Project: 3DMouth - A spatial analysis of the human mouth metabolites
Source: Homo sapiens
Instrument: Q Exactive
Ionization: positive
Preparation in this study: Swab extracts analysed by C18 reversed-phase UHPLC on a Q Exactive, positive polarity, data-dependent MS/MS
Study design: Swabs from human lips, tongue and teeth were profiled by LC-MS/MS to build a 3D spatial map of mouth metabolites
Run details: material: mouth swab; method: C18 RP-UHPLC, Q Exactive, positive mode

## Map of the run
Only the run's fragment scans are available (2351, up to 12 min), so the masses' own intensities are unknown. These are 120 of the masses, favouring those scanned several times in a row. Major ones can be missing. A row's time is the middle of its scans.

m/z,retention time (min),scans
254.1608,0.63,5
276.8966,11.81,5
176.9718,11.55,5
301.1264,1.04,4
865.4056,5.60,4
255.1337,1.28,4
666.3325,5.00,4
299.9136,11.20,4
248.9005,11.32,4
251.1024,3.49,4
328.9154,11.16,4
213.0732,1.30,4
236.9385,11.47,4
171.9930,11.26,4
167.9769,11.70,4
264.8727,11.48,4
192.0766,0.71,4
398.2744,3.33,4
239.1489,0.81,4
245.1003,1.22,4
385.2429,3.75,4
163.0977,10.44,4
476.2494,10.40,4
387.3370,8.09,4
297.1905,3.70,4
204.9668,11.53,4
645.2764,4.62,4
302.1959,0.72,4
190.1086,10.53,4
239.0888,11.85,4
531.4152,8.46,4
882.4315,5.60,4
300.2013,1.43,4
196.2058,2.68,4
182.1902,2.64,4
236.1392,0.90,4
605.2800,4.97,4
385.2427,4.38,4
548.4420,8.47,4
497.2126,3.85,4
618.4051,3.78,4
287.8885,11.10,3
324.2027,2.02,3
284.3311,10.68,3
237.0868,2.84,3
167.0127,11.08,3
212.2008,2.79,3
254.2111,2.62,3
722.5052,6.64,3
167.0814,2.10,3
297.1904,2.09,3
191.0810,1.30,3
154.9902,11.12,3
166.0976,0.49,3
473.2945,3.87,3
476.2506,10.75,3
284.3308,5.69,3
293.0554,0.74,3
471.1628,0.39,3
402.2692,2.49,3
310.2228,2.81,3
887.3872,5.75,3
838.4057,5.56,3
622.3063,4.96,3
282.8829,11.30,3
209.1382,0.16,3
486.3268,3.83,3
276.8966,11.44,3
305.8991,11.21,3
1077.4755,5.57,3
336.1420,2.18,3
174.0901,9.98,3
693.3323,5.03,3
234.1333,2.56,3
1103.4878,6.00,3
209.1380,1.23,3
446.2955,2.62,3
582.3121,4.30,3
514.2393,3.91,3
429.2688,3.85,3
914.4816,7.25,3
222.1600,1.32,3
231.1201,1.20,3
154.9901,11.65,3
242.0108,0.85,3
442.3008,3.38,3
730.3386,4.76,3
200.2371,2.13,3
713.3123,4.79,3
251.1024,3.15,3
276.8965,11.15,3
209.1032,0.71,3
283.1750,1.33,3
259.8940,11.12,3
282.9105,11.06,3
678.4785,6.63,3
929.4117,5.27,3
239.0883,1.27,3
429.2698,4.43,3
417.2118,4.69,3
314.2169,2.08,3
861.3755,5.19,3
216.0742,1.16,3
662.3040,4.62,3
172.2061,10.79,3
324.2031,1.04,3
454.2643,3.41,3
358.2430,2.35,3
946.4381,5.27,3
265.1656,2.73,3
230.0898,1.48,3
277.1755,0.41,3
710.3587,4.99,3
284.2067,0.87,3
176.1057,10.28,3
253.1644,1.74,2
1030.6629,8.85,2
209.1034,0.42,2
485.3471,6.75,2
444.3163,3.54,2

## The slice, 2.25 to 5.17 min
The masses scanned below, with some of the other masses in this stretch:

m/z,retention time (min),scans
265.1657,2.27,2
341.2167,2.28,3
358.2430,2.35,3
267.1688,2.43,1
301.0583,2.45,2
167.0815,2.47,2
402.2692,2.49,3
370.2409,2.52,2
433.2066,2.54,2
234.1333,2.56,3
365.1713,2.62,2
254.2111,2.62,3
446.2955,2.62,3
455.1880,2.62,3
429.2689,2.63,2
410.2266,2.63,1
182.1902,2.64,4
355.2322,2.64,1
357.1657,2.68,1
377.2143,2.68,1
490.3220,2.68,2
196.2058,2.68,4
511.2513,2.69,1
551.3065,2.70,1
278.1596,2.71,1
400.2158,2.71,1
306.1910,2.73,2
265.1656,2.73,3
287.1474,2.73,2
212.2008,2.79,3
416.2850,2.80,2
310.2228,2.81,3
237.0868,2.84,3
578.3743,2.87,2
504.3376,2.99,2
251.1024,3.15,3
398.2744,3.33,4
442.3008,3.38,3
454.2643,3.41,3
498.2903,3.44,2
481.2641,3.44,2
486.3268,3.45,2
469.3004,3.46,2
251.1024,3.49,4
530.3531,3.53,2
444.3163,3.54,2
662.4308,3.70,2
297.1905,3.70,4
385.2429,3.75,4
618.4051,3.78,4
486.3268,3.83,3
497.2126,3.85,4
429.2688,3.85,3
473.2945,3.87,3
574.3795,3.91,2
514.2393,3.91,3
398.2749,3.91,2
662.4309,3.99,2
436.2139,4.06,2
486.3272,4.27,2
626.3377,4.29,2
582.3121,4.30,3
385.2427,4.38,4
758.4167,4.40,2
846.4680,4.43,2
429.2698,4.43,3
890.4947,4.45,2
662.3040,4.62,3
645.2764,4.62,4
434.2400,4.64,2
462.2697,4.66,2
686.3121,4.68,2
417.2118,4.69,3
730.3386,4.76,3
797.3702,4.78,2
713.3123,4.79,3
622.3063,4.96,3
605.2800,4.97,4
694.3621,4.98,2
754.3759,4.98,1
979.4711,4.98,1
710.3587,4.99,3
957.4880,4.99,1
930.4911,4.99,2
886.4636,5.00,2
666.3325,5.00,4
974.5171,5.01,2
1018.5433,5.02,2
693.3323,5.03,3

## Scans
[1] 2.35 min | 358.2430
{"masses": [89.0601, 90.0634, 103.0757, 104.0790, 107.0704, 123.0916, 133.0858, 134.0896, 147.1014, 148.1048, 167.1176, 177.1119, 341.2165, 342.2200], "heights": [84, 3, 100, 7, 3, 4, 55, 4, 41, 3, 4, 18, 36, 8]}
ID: Likely COCCOCCOCCOCCOCCOCCOCCO (C15H32O8, [M+NH4]+).
Ranked candidates for C15H32O8 [M+NH4]+:
  COCCOCCOCCOCCOCCOCCOCCO: 0.76
  other: 0.24
Peak assignments:
  89.0601 C4H9O2+
  103.0757 C5H11O2+ (piece *CCOCCOC)
  147.1014 C7H15O3+ (piece *CCOCCOCCOC)
  177.1119 C8H17O4+
  341.2165 C15H33O8+ (NH3 lost)

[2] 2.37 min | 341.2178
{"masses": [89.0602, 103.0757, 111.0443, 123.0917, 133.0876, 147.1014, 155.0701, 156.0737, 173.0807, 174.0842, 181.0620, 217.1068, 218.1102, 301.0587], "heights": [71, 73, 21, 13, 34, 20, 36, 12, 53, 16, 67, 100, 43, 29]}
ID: Best ion formula, uncertain: C15H33O8+.
Peak assignments:
  89.0602 C4H9O2+
  103.0757 C5H11O2+
  111.0443 C6H7O2+
  147.1014 C7H15O3+ (C8H18O5 lost)

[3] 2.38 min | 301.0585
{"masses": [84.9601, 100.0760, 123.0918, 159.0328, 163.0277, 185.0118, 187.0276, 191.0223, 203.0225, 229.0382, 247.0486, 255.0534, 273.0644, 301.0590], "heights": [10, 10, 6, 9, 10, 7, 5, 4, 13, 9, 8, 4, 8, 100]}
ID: Reads as metal adduct ion.

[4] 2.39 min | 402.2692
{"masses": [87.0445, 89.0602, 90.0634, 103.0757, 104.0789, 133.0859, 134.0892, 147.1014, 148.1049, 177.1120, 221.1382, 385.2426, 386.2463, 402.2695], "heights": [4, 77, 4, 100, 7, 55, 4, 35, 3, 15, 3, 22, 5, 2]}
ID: Likely COCCOCCOCCOCCOCCOCCOCCOCCO (C17H36O9, [M+NH4]+).
Ranked candidates for C17H36O9 [M+NH4]+:
  COCCOCCOCCOCCOCCOCCOCCOCCO: 0.77
  other: 0.23
Peak assignments:
  89.0602 C4H9O2+
  103.0757 C5H11O2+ (piece *CCOCCOC)
  147.1014 C7H15O3+ (piece *CCOCCOCCOC)
  177.1120 C8H17O4+
  385.2426 C17H37O9+ (NH3 lost)
  402.2695 C17H40NO9+ (precursor)

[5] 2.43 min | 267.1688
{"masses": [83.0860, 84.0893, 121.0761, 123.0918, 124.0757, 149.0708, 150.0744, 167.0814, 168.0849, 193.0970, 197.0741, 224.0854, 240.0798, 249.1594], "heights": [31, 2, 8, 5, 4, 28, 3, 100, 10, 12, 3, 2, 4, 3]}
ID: Best ion formula, uncertain: C14H23N2O3+.
Peak assignments:
  83.0860 C6H11+ (C8H12N2O3 lost)
  121.0761 C7H9N2+ (C7H14O3 lost)
  123.0918 C7H11N2+ (C7H12O3 lost)
  149.0708 C8H9N2O+ (C6H14O2 lost)
  167.0814 C8H11N2O2+ (C6H12O lost)
  193.0970 C10H13N2O2+ (C4H10O lost)

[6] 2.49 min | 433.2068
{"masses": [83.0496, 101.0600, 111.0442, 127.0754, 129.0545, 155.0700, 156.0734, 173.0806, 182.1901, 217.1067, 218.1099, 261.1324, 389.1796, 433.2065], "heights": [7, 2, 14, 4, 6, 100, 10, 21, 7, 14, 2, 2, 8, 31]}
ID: [M+H]+ of C20H32O10; best candidate, uncertain: 1,4,7,14,17,20-hexaoxacyclohexacosane-8,13,21,26-tetrone, O=C1CCCCC(=O)OCCOCCOC(=O)CCCCC(=O)OCCOCCO1.
Ranked candidates for C20H32O10 [M+H]+:
  1,4,7,14,17,20-hexaoxacyclohexacosane-8,13,21,26-tetrone, O=C1CCCCC(=O)OCCOCCOC(=O)CCCCC(=O)OCCOCCO1: 0.67
  other: 0.33
Peak assignments:
  83.0496 C5H7O+
  111.0442 C6H7O2+
  127.0754 C7H11O2+
  129.0545 C6H9O3+
  217.1067 C10H17O5+
  389.1796 C18H29O9+ (C2H4O lost)
  433.2065 C20H33O10+ (precursor)

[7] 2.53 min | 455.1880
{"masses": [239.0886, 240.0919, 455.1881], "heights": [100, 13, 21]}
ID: Best ion formula, uncertain: C20H32NaO10+. This ion alone may not settle the call.

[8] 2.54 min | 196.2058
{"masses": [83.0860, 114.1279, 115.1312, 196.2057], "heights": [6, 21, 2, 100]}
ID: Likely N,N-Dicyclohexylmethylamine, CN(C1CCCCC1)C1CCCCC1 (C13H25N, [M+H]+).
Ranked candidates for C13H25N [M+H]+:
  N,N-Dicyclohexylmethylamine, CN(C1CCCCC1)C1CCCCC1: 0.88
  N-hept-6-enylcyclohexanamine, C=CCCCCCNC1CCCCC1: 0.05
  other: 0.07
Peak assignments:
  83.0860 C6H11+ (piece *C1CCCCC1)
  114.1279 C7H16N+ (piece *N(C)C1CCCCC1)
  196.2057 C13H26N+ (precursor)

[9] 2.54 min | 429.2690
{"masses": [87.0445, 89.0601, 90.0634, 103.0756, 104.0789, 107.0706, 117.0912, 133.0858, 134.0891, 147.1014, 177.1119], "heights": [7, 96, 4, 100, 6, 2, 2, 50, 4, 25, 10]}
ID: Likely nonaethylene glycol monomethyl ether, COCCOCCOCCOCCOCCOCCOCCOCCOCCO (C19H40O10, [M+H]+).
Ranked candidates for C19H40O10 [M+H]+:
  nonaethylene glycol monomethyl ether, COCCOCCOCCOCCOCCOCCOCCOCCOCCO: 0.76
  other: 0.24
Peak assignments:
  87.0445 C4H7O2+
  89.0601 C4H9O2+
  103.0756 C5H11O2+ (piece *CCOCCOC)
  147.1014 C7H15O3+ (piece *CCOCCOCCOC)
  177.1119 C8H17O4+

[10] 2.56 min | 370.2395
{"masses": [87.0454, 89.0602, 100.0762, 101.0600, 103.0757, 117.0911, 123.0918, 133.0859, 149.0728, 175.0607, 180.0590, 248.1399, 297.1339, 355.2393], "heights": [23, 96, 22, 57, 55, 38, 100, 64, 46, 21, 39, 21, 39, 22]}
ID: Best ion formula, uncertain: C16H36NO8+. A better scan would help confirm this.
Peak assignments:
  87.0454 C4H7O2+
  89.0602 C4H9O2+
  101.0600 C5H9O2+
  103.0757 C5H11O2+
  117.0911 C6H13O2+
  175.0607 C7H11O5+

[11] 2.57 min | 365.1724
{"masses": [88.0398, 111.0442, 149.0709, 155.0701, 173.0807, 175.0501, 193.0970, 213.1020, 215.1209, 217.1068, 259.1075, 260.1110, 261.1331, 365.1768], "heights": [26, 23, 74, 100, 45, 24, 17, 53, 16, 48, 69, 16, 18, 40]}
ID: Ion C18H25N2O6+, likely [M+H]+ of C18H24N2O6; structure open.
Peak assignments:
  88.0398 C3H6NO2+
  111.0442 C6H7O2+
  149.0709 C8H9N2O+
  175.0501 C9H7N2O2+ (C9H18O4 lost)
  193.0970 C10H13N2O2+ (C8H12O4 lost)
  213.1020 C13H13N2O+ (C5H12O5 lost)
  215.1209 C13H15N2O+ (C5H10O5 lost)
  217.1068 C10H17O5+ (C8H8N2O lost)
  259.1075 C14H15N2O3+ (C4H10O3 lost)
  261.1331 C12H21O6+ (C6H4N2 lost)

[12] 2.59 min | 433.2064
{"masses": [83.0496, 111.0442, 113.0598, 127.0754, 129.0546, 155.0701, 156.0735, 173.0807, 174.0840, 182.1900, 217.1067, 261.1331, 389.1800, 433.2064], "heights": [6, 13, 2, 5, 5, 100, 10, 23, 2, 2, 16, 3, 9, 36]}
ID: [M+H]+ of C20H32O10; best candidate, uncertain: 1,4,7,14,17,20-hexaoxacyclohexacosane-8,13,21,26-tetrone, O=C1CCCCC(=O)OCCOCCOC(=O)CCCCC(=O)OCCOCCO1.
Ranked candidates for C20H32O10 [M+H]+:
  1,4,7,14,17,20-hexaoxacyclohexacosane-8,13,21,26-tetrone, O=C1CCCCC(=O)OCCOCCOC(=O)CCCCC(=O)OCCOCCO1: 0.67
  other: 0.33
Peak assignments:
  83.0496 C5H7O+
  111.0442 C6H7O2+
  127.0754 C7H11O2+
  129.0546 C6H9O3+
  217.1067 C10H17O5+
  389.1800 C18H29O9+ (C2H4O lost)
  433.2064 C20H33O10+ (precursor)

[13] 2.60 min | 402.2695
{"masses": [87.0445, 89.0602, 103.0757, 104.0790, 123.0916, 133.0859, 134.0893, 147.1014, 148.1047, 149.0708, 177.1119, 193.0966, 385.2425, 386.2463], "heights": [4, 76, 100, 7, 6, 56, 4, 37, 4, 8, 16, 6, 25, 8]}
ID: Likely COCCOCCOCCOCCOCCOCCOCCOCCO (C17H36O9, [M+NH4]+).
Ranked candidates for C17H36O9 [M+NH4]+:
  COCCOCCOCCOCCOCCOCCOCCOCCO: 0.77
  other: 0.23
Peak assignments:
  87.0445 C4H7O2+
  89.0602 C4H9O2+
  103.0757 C5H11O2+ (piece *CCOCCOC)
  147.1014 C7H15O3+ (piece *CCOCCOCCOC)
  177.1119 C8H17O4+
  385.2425 C17H37O9+ (NH3 lost)

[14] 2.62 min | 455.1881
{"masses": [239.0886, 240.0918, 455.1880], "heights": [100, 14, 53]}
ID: Best ion formula, uncertain: C20H32NaO10+. This ion alone may not settle the call.

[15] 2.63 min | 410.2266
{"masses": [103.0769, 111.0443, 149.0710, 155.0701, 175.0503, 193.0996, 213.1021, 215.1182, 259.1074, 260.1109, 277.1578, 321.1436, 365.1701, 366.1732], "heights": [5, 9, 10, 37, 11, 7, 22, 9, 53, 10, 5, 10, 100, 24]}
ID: Best ion formula, uncertain: C20H32N3O6+.
Peak assignments:
  103.0769 C5H11O2+
  111.0443 C6H7O2+
  149.0710 C8H9N2O+
  175.0503 C9H7N2O2+
  213.1021 C13H13N2O+
  215.1182 C13H15N2O+ (C7H17NO5 lost)
  321.1436 C16H21N2O5+ (C4H11NO lost)
  365.1701 C18H25N2O6+ (C2H7N lost)

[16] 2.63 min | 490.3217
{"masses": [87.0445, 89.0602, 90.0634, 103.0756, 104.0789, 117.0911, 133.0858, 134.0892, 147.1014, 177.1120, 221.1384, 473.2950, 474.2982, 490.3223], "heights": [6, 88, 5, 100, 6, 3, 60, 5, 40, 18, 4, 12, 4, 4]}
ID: Likely COCCOCCOCCOCCOCCOCCOCCOCCOCCOCCO (C21H44O11, [M+NH4]+). Class: Organooxygen compounds.
Ranked candidates for C21H44O11 [M+NH4]+:
  COCCOCCOCCOCCOCCOCCOCCOCCOCCOCCO: 0.75
  other: 0.25
Peak assignments:
  87.0445 C4H7O2+
  89.0602 C4H9O2+
  103.0756 C5H11O2+ (piece *CCOCCOC)
  147.1014 C7H15O3+ (piece *CCOCCOCCOC)
  177.1120 C8H17O4+
  473.2950 C21H45O11+ (NH3 lost)
  490.3223 C21H48NO11+ (precursor)

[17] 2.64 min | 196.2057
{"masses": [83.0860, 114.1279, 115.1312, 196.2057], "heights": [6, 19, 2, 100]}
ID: Likely N,N-Dicyclohexylmethylamine, CN(C1CCCCC1)C1CCCCC1 (C13H25N, [M+H]+).
Ranked candidates for C13H25N [M+H]+:
  N,N-Dicyclohexylmethylamine, CN(C1CCCCC1)C1CCCCC1: 0.88
  N-hept-6-enylcyclohexanamine, C=CCCCCCNC1CCCCC1: 0.05
  other: 0.07
Peak assignments:
  83.0860 C6H11+ (piece *C1CCCCC1)
  114.1279 C7H16N+ (piece *N(C)C1CCCCC1)
  196.2057 C13H26N+ (precursor)

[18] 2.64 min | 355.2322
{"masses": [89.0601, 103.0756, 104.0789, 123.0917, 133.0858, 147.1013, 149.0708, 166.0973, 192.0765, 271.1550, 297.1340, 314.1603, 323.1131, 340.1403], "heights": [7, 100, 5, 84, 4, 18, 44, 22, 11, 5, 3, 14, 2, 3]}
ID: [M+H]+ of C16H34O8; best candidate, uncertain: COCCOCCOCCOCCOCCOCCOCCOC.

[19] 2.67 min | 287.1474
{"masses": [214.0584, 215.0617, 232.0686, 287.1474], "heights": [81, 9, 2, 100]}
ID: Best ion formula, uncertain: C13H20N4NaO2+. This ion alone may not settle the call.
Peak assignments:
  214.0584 C9H9N3NaO2+ (C4H11N lost)
  287.1474 C13H20N4NaO2+ (precursor)

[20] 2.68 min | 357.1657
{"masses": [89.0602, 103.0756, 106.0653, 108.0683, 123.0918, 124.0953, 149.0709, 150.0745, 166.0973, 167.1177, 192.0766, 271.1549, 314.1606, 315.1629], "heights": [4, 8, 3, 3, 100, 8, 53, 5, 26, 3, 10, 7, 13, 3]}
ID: Best ion formula, uncertain: C17H21N6O3+.
Peak assignments:
  103.0756 C5H11O2+
  123.0918 C7H11N2+
  149.0709 C8H9N2O+
  166.0973 C8H12N3O+ (C9H9N3O2 lost)
  192.0766 C9H10N3O2+ (C8H11N3O lost)
  314.1606 C16H20N5O2+ (HNCO lost)

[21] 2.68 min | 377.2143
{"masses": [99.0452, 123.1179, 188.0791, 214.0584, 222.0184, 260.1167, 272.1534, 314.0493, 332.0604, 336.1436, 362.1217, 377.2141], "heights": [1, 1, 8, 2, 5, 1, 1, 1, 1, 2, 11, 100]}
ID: Appears at about the same time as scan 18, and together they fit one molecule, C16H34O8, as [M+H]+ there and [M+Na]+ here. So this ion is probably C16H34NaO8+.

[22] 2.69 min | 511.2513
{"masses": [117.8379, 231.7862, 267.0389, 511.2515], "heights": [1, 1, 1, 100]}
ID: Appears at about the same time as scan 16, and the two masses fit one molecule, C21H44O11, as [M+NH4]+ there and [M+K]+ here. So this ion is probably C21H44KO11+.

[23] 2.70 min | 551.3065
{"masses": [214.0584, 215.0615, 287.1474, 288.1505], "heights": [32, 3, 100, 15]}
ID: Ion C26H40N8NaO4+, likely [2M+Na]+ of C13H20N4O2; structure open. This ion alone may not settle the call.

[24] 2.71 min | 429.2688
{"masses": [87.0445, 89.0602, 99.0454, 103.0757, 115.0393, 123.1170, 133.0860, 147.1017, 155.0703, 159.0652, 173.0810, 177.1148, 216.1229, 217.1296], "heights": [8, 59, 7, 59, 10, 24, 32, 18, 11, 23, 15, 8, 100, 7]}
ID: Composition C19H41O10+; not identified further. A better scan would help confirm this.
Peak assignments:
  87.0445 C4H7O2+
  89.0602 C4H9O2+
  99.0454 C5H7O2+
  103.0757 C5H11O2+
  115.0393 C5H7O3+
  123.1170 C9H15+
  147.1017 C7H15O3+
  159.0652 C7H11O4+

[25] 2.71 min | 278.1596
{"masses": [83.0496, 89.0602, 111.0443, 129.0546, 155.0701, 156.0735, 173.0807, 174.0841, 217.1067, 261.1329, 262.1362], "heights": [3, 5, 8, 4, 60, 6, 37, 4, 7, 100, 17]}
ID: [M+NH4]+ of C12H20O6; best candidate, uncertain: 1,4,7,10-tetraoxacyclohexadecane-11,16-dione, O=C1CCCCC(=O)OCCOCCOCCO1.
Ranked candidates for C12H20O6 [M+NH4]+:
  1,4,7,10-tetraoxacyclohexadecane-11,16-dione, O=C1CCCCC(=O)OCCOCCOCCO1: 0.61
  other: 0.39
Peak assignments:
  89.0602 C4H9O2+ (C8H15NO4 lost)
  111.0443 C6H7O2+
  217.1067 C10H17O5+ (C2H7NO lost)
  261.1329 C12H21O6+ (NH3 lost)

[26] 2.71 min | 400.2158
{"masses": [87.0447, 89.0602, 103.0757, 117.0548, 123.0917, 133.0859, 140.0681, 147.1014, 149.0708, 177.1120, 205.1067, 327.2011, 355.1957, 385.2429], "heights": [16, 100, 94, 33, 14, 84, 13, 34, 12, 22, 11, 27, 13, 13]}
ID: Mass differences fit CH3NO to 355.1957. Low-mass fragments fit 89.0602 C4H9O2+, 87.0447 C4H7O2+. Commonly read as 89.0602 (polyethylene glycol unit), though other structures fit. Formula: undetermined. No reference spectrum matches.

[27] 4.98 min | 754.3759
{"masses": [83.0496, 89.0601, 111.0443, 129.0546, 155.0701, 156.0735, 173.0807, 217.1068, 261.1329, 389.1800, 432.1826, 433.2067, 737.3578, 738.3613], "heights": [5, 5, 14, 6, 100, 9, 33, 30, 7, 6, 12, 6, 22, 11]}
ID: Ion C34H60NO17+, likely [M+NH4]+ of C34H56O17; structure open.
Peak assignments:
  83.0496 C5H7O+
  89.0601 C4H9O2+
  111.0443 C6H7O2+
  129.0546 C6H9O3+
  217.1068 C10H17O5+
  261.1329 C12H21O6+
  433.2067 C20H33O10+
  737.3578 C34H57O17+ (NH3 lost)

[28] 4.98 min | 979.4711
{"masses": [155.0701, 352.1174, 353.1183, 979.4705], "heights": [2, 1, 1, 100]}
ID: Best ion formula, uncertain: C44H76NaO22+. This ion alone may not settle the call.

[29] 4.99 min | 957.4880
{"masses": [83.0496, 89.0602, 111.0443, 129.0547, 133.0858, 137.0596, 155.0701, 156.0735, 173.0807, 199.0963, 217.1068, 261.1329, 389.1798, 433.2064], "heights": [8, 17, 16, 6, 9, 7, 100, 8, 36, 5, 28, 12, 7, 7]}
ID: Best ion formula, uncertain: C44H77O22+. This ion alone may not settle the call.
Peak assignments:
  83.0496 C5H7O+
  89.0602 C4H9O2+
  111.0443 C6H7O2+
  129.0547 C6H9O3+
  137.0596 C8H9O2+
  199.0963 C10H15O4+
  217.1068 C10H17O5+
  261.1329 C12H21O6+

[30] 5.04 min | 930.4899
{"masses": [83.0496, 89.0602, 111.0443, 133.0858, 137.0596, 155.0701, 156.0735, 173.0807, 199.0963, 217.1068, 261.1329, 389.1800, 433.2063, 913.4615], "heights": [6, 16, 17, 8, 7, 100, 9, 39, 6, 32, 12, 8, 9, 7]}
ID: Best ion formula, uncertain: C42H76NO21+.
Peak assignments:
  83.0496 C5H7O+
  89.0602 C4H9O2+
  111.0443 C6H7O2+
  137.0596 C8H9O2+
  199.0963 C10H15O4+
  217.1068 C10H17O5+
  261.1329 C12H21O6+
  913.4615 C42H73O21+ (NH3 lost)

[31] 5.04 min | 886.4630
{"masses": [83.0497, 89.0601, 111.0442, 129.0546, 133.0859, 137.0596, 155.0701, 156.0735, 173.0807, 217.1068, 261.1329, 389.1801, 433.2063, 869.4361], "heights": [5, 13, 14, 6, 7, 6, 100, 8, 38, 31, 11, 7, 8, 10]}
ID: Best ion formula, uncertain: C40H72NO20+.
Peak assignments:
  83.0497 C5H7O+
  89.0601 C4H9O2+
  111.0442 C6H7O2+
  129.0546 C6H9O3+
  137.0596 C8H9O2+
  217.1068 C10H17O5+
  261.1329 C12H21O6+
  869.4361 C40H69O20+ (NH3 lost)

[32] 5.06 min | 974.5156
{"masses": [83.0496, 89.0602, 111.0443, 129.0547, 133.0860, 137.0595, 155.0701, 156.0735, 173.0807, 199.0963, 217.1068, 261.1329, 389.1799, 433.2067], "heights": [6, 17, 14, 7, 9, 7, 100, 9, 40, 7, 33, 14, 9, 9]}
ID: Best ion formula, uncertain: C44H80NO22+.
Peak assignments:
  83.0496 C5H7O+
  89.0602 C4H9O2+
  111.0443 C6H7O2+
  129.0547 C6H9O3+
  137.0595 C8H9O2+
  199.0963 C10H15O4+
  217.1068 C10H17O5+
  261.1329 C12H21O6+

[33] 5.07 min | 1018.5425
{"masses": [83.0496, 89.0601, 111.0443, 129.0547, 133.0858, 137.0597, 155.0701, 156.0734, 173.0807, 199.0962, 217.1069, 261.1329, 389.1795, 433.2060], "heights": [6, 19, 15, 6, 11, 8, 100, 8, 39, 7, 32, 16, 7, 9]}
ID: Best ion formula, uncertain: C46H84NO23+.
Peak assignments:
  83.0496 C5H7O+
  89.0601 C4H9O2+
  111.0443 C6H7O2+
  129.0547 C6H9O3+
  137.0597 C8H9O2+
  199.0962 C10H15O4+
  217.1069 C10H17O5+
  261.1329 C12H21O6+

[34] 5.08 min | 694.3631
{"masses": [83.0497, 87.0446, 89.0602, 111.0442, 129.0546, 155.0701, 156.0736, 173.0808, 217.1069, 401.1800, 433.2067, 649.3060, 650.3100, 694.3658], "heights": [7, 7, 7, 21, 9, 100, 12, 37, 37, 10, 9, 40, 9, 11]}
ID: Mass differences fit C2H7N to 649.3060. Low-mass fragments fit 89.0602 C4H9O2+, 87.0446 C4H7O2+. Formula: undetermined. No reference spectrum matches.

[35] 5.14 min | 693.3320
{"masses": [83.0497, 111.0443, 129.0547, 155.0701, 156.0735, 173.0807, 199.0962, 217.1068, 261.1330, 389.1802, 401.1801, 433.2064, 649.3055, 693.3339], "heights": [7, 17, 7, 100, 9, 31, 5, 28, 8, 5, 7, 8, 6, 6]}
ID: Ion C32H53O16+, likely [M+H]+ of C32H52O16; structure open.
Peak assignments:
  83.0497 C5H7O+
  111.0443 C6H7O2+
  129.0547 C6H9O3+
  199.0962 C10H15O4+
  217.1068 C10H17O5+
  261.1330 C12H21O6+
  389.1802 C18H29O9+
  401.1801 C19H29O9+
  433.2064 C20H33O10+
  649.3055 C30H49O15+ (C2H4O lost)
  693.3339 C32H53O16+ (precursor)

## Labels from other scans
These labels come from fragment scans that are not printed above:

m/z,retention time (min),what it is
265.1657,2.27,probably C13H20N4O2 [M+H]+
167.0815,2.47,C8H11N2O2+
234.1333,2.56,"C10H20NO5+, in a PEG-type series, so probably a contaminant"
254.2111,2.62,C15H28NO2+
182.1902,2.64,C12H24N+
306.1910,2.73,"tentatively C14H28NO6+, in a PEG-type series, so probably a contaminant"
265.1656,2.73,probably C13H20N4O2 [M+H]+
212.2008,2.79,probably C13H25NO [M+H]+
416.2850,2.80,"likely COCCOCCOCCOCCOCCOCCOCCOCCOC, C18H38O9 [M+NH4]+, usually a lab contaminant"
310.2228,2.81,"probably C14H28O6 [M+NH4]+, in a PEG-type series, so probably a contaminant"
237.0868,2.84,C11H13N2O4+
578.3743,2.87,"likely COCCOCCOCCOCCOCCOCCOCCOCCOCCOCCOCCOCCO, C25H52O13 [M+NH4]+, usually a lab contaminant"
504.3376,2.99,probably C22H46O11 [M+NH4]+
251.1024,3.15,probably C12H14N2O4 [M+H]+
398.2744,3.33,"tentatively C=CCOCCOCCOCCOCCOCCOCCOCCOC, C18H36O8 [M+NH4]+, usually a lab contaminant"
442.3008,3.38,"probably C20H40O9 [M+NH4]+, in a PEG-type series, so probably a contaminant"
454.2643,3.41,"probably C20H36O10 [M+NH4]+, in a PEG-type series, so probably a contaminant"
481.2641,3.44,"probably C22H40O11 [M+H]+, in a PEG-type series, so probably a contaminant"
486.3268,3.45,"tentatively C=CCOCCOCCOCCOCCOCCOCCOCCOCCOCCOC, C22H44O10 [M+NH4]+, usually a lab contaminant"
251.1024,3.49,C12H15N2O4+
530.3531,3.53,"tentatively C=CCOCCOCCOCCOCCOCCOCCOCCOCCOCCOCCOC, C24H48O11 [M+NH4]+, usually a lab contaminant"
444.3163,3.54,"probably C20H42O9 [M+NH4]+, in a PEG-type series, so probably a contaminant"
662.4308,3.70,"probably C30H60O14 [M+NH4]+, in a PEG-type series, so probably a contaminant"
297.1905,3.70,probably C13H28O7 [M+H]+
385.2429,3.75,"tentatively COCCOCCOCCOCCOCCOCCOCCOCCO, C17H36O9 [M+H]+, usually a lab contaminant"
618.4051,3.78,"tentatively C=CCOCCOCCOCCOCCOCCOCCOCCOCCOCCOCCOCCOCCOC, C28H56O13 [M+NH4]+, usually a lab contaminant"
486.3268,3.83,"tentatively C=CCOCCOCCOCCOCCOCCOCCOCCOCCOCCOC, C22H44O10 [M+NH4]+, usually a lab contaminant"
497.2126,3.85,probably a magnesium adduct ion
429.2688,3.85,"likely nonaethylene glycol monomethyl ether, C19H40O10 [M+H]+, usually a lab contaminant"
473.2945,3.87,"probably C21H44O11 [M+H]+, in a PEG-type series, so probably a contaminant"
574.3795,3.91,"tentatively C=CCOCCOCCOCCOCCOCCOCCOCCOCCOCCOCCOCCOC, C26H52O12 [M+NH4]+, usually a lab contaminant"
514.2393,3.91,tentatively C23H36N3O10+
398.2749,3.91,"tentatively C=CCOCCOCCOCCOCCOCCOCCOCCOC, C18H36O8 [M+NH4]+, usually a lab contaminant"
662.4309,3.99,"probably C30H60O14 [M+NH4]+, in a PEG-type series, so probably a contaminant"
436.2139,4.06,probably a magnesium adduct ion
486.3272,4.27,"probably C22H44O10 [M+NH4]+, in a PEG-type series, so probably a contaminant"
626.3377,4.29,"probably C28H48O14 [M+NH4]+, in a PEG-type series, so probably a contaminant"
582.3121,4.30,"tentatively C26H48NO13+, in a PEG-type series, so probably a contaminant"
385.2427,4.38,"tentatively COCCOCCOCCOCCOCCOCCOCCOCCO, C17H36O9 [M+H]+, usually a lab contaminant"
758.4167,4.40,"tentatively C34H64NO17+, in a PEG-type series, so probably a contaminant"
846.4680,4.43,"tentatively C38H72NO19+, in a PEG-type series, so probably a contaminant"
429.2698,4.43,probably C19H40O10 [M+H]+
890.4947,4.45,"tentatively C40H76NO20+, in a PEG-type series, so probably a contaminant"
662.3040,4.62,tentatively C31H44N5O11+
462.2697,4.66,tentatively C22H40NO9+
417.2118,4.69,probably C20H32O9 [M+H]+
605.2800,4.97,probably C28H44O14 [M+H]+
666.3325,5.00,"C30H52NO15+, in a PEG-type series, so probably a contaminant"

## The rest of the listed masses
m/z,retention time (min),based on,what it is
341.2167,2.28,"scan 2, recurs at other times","tentatively C15H33O8+ (perhaps background, or a peak's tail)"
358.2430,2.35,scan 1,"likely COCCOCCOCCOCCOCCOCCOCCO, C15H32O8 [M+NH4]+, usually a lab contaminant"
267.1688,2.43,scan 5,tentatively C14H23N2O3+
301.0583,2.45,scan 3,probably a metal adduct ion
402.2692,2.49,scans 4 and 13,"likely COCCOCCOCCOCCOCCOCCOCCOCCO, C17H36O9 [M+NH4]+, usually a lab contaminant"
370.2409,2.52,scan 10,tentatively C16H36NO8+
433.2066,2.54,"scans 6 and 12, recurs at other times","tentatively 1,4,7,14,17,20-hexaoxacyclohexacosane-8,13,21,26-tetrone, C20H32O10 [M+H]+, usually a lab contaminant (perhaps background, or a peak's tail)"
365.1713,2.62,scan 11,probably C18H24N2O6 [M+H]+
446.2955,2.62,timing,"probably [M+NH4]+ of the molecule that gives 429.2689 (likely nonaethylene glycol monomethyl ether), usually a lab contaminant"
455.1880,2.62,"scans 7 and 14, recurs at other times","tentatively C20H32NaO10+ (perhaps background, or a peak's tail)"
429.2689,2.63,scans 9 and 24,"likely nonaethylene glycol monomethyl ether, C19H40O10 [M+H]+, usually a lab contaminant"
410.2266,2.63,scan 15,tentatively C20H32N3O6+
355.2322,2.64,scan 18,"tentatively COCCOCCOCCOCCOCCOCCOCCOC, C16H34O8 [M+H]+, usually a lab contaminant"
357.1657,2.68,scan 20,tentatively C17H21N6O3+
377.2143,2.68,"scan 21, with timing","probably [M+Na]+ of the molecule that gives 355.2322 (tentatively COCCOCCOCCOCCOCCOCCOCCOC), usually a lab contaminant"
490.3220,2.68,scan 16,"likely COCCOCCOCCOCCOCCOCCOCCOCCOCCOCCO, C21H44O11 [M+NH4]+, usually a lab contaminant"
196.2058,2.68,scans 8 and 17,"likely N,N-Dicyclohexylmethylamine, C13H25N [M+H]+, usually a lab contaminant"
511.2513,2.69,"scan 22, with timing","probably [M+K]+ of the molecule that gives 490.3220 (likely COCCOCCOCCOCCOCCOCCOCCOCCOCCOCCO), usually a lab contaminant"
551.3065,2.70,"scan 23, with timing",probably [2M+Na]+ of the molecule that gives 265.1656 (C13H20N4O2)
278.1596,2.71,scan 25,"tentatively 1,4,7,10-tetraoxacyclohexadecane-11,16-dione, C12H20O6 [M+NH4]+, usually a lab contaminant"
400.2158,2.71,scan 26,not assigned
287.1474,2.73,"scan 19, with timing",probably [M+Na]+ of the molecule that gives 265.1656 (C13H20N4O2)
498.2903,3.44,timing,"probably [M+NH4]+ of the molecule that gives 481.2641 (C22H40O11), in a PEG-type series, so probably a contaminant"
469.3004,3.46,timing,"probably [M+H]+ of the molecule that gives 486.3268 (tentatively C=CCOCCOCCOCCOCCOCCOCCOCCOCCOCCOC), usually a lab contaminant"
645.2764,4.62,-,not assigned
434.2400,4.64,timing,probably [M+NH4]+ of the molecule that gives 417.2118 (C20H32O9)
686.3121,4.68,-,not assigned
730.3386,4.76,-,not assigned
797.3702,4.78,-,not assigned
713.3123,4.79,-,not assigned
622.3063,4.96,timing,probably [M+NH4]+ of the molecule that gives 605.2800 (C28H44O14)
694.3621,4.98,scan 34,not assigned
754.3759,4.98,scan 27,probably C34H56O17 [M+NH4]+
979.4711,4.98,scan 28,tentatively C44H76NaO22+
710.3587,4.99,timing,probably [M+NH4]+ of the molecule that gives 693.3323 (C32H52O16)
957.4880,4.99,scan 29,tentatively C44H77O22+
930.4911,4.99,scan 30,"tentatively C42H76NO21+, in a PEG-type series, so probably a contaminant"
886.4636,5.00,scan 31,"tentatively C40H72NO20+, in a PEG-type series, so probably a contaminant"
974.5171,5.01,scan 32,"tentatively C44H80NO22+, in a PEG-type series, so probably a contaminant"
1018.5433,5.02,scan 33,"tentatively C46H84NO23+, in a PEG-type series, so probably a contaminant"
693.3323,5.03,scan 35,probably C32H52O16 [M+H]+

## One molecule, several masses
- At 2.63 min, 2 masses probably come from one molecule, likely nonaethylene glycol monomethyl ether (C19H40O10), usually a lab contaminant: 429.2689 [M+H]+ and 446.2955 [M+NH4]+.
- At 2.64 min, 2 masses probably come from one molecule, tentatively COCCOCCOCCOCCOCCOCCOCCOC (C16H34O8), usually a lab contaminant: 355.2322 [M+H]+ and 377.2143 [M+Na]+.
- At 2.68 min, 2 masses probably come from one molecule, likely COCCOCCOCCOCCOCCOCCOCCOCCOCCOCCO (C21H44O11), usually a lab contaminant: 490.3220 [M+NH4]+ and 511.2513 [M+K]+.
- At 2.73 min, 3 masses probably come from one molecule, C13H20N4O2: 265.1656 [M+H]+, 287.1474 [M+Na]+ and 551.3065 [2M+Na]+.
- At 3.44 min, 2 masses probably come from one molecule, C22H40O11, in a PEG-type series, so probably a contaminant: 481.2641 [M+H]+ and 498.2903 [M+NH4]+.
- At 3.45 min, 2 masses probably come from one molecule, tentatively C=CCOCCOCCOCCOCCOCCOCCOCCOCCOCCOC (C22H44O10), usually a lab contaminant: 486.3268 [M+NH4]+ and 469.3004 [M+H]+.
- At 4.69 min, 2 masses probably come from one molecule, C20H32O9: 417.2118 [M+H]+ and 434.2400 [M+NH4]+.
- At 4.97 min, 2 masses probably come from one molecule, C28H44O14: 605.2800 [M+H]+ and 622.3063 [M+NH4]+.
- At 5.03 min, 2 masses probably come from one molecule, C32H52O16: 693.3323 [M+H]+ and 710.3587 [M+NH4]+.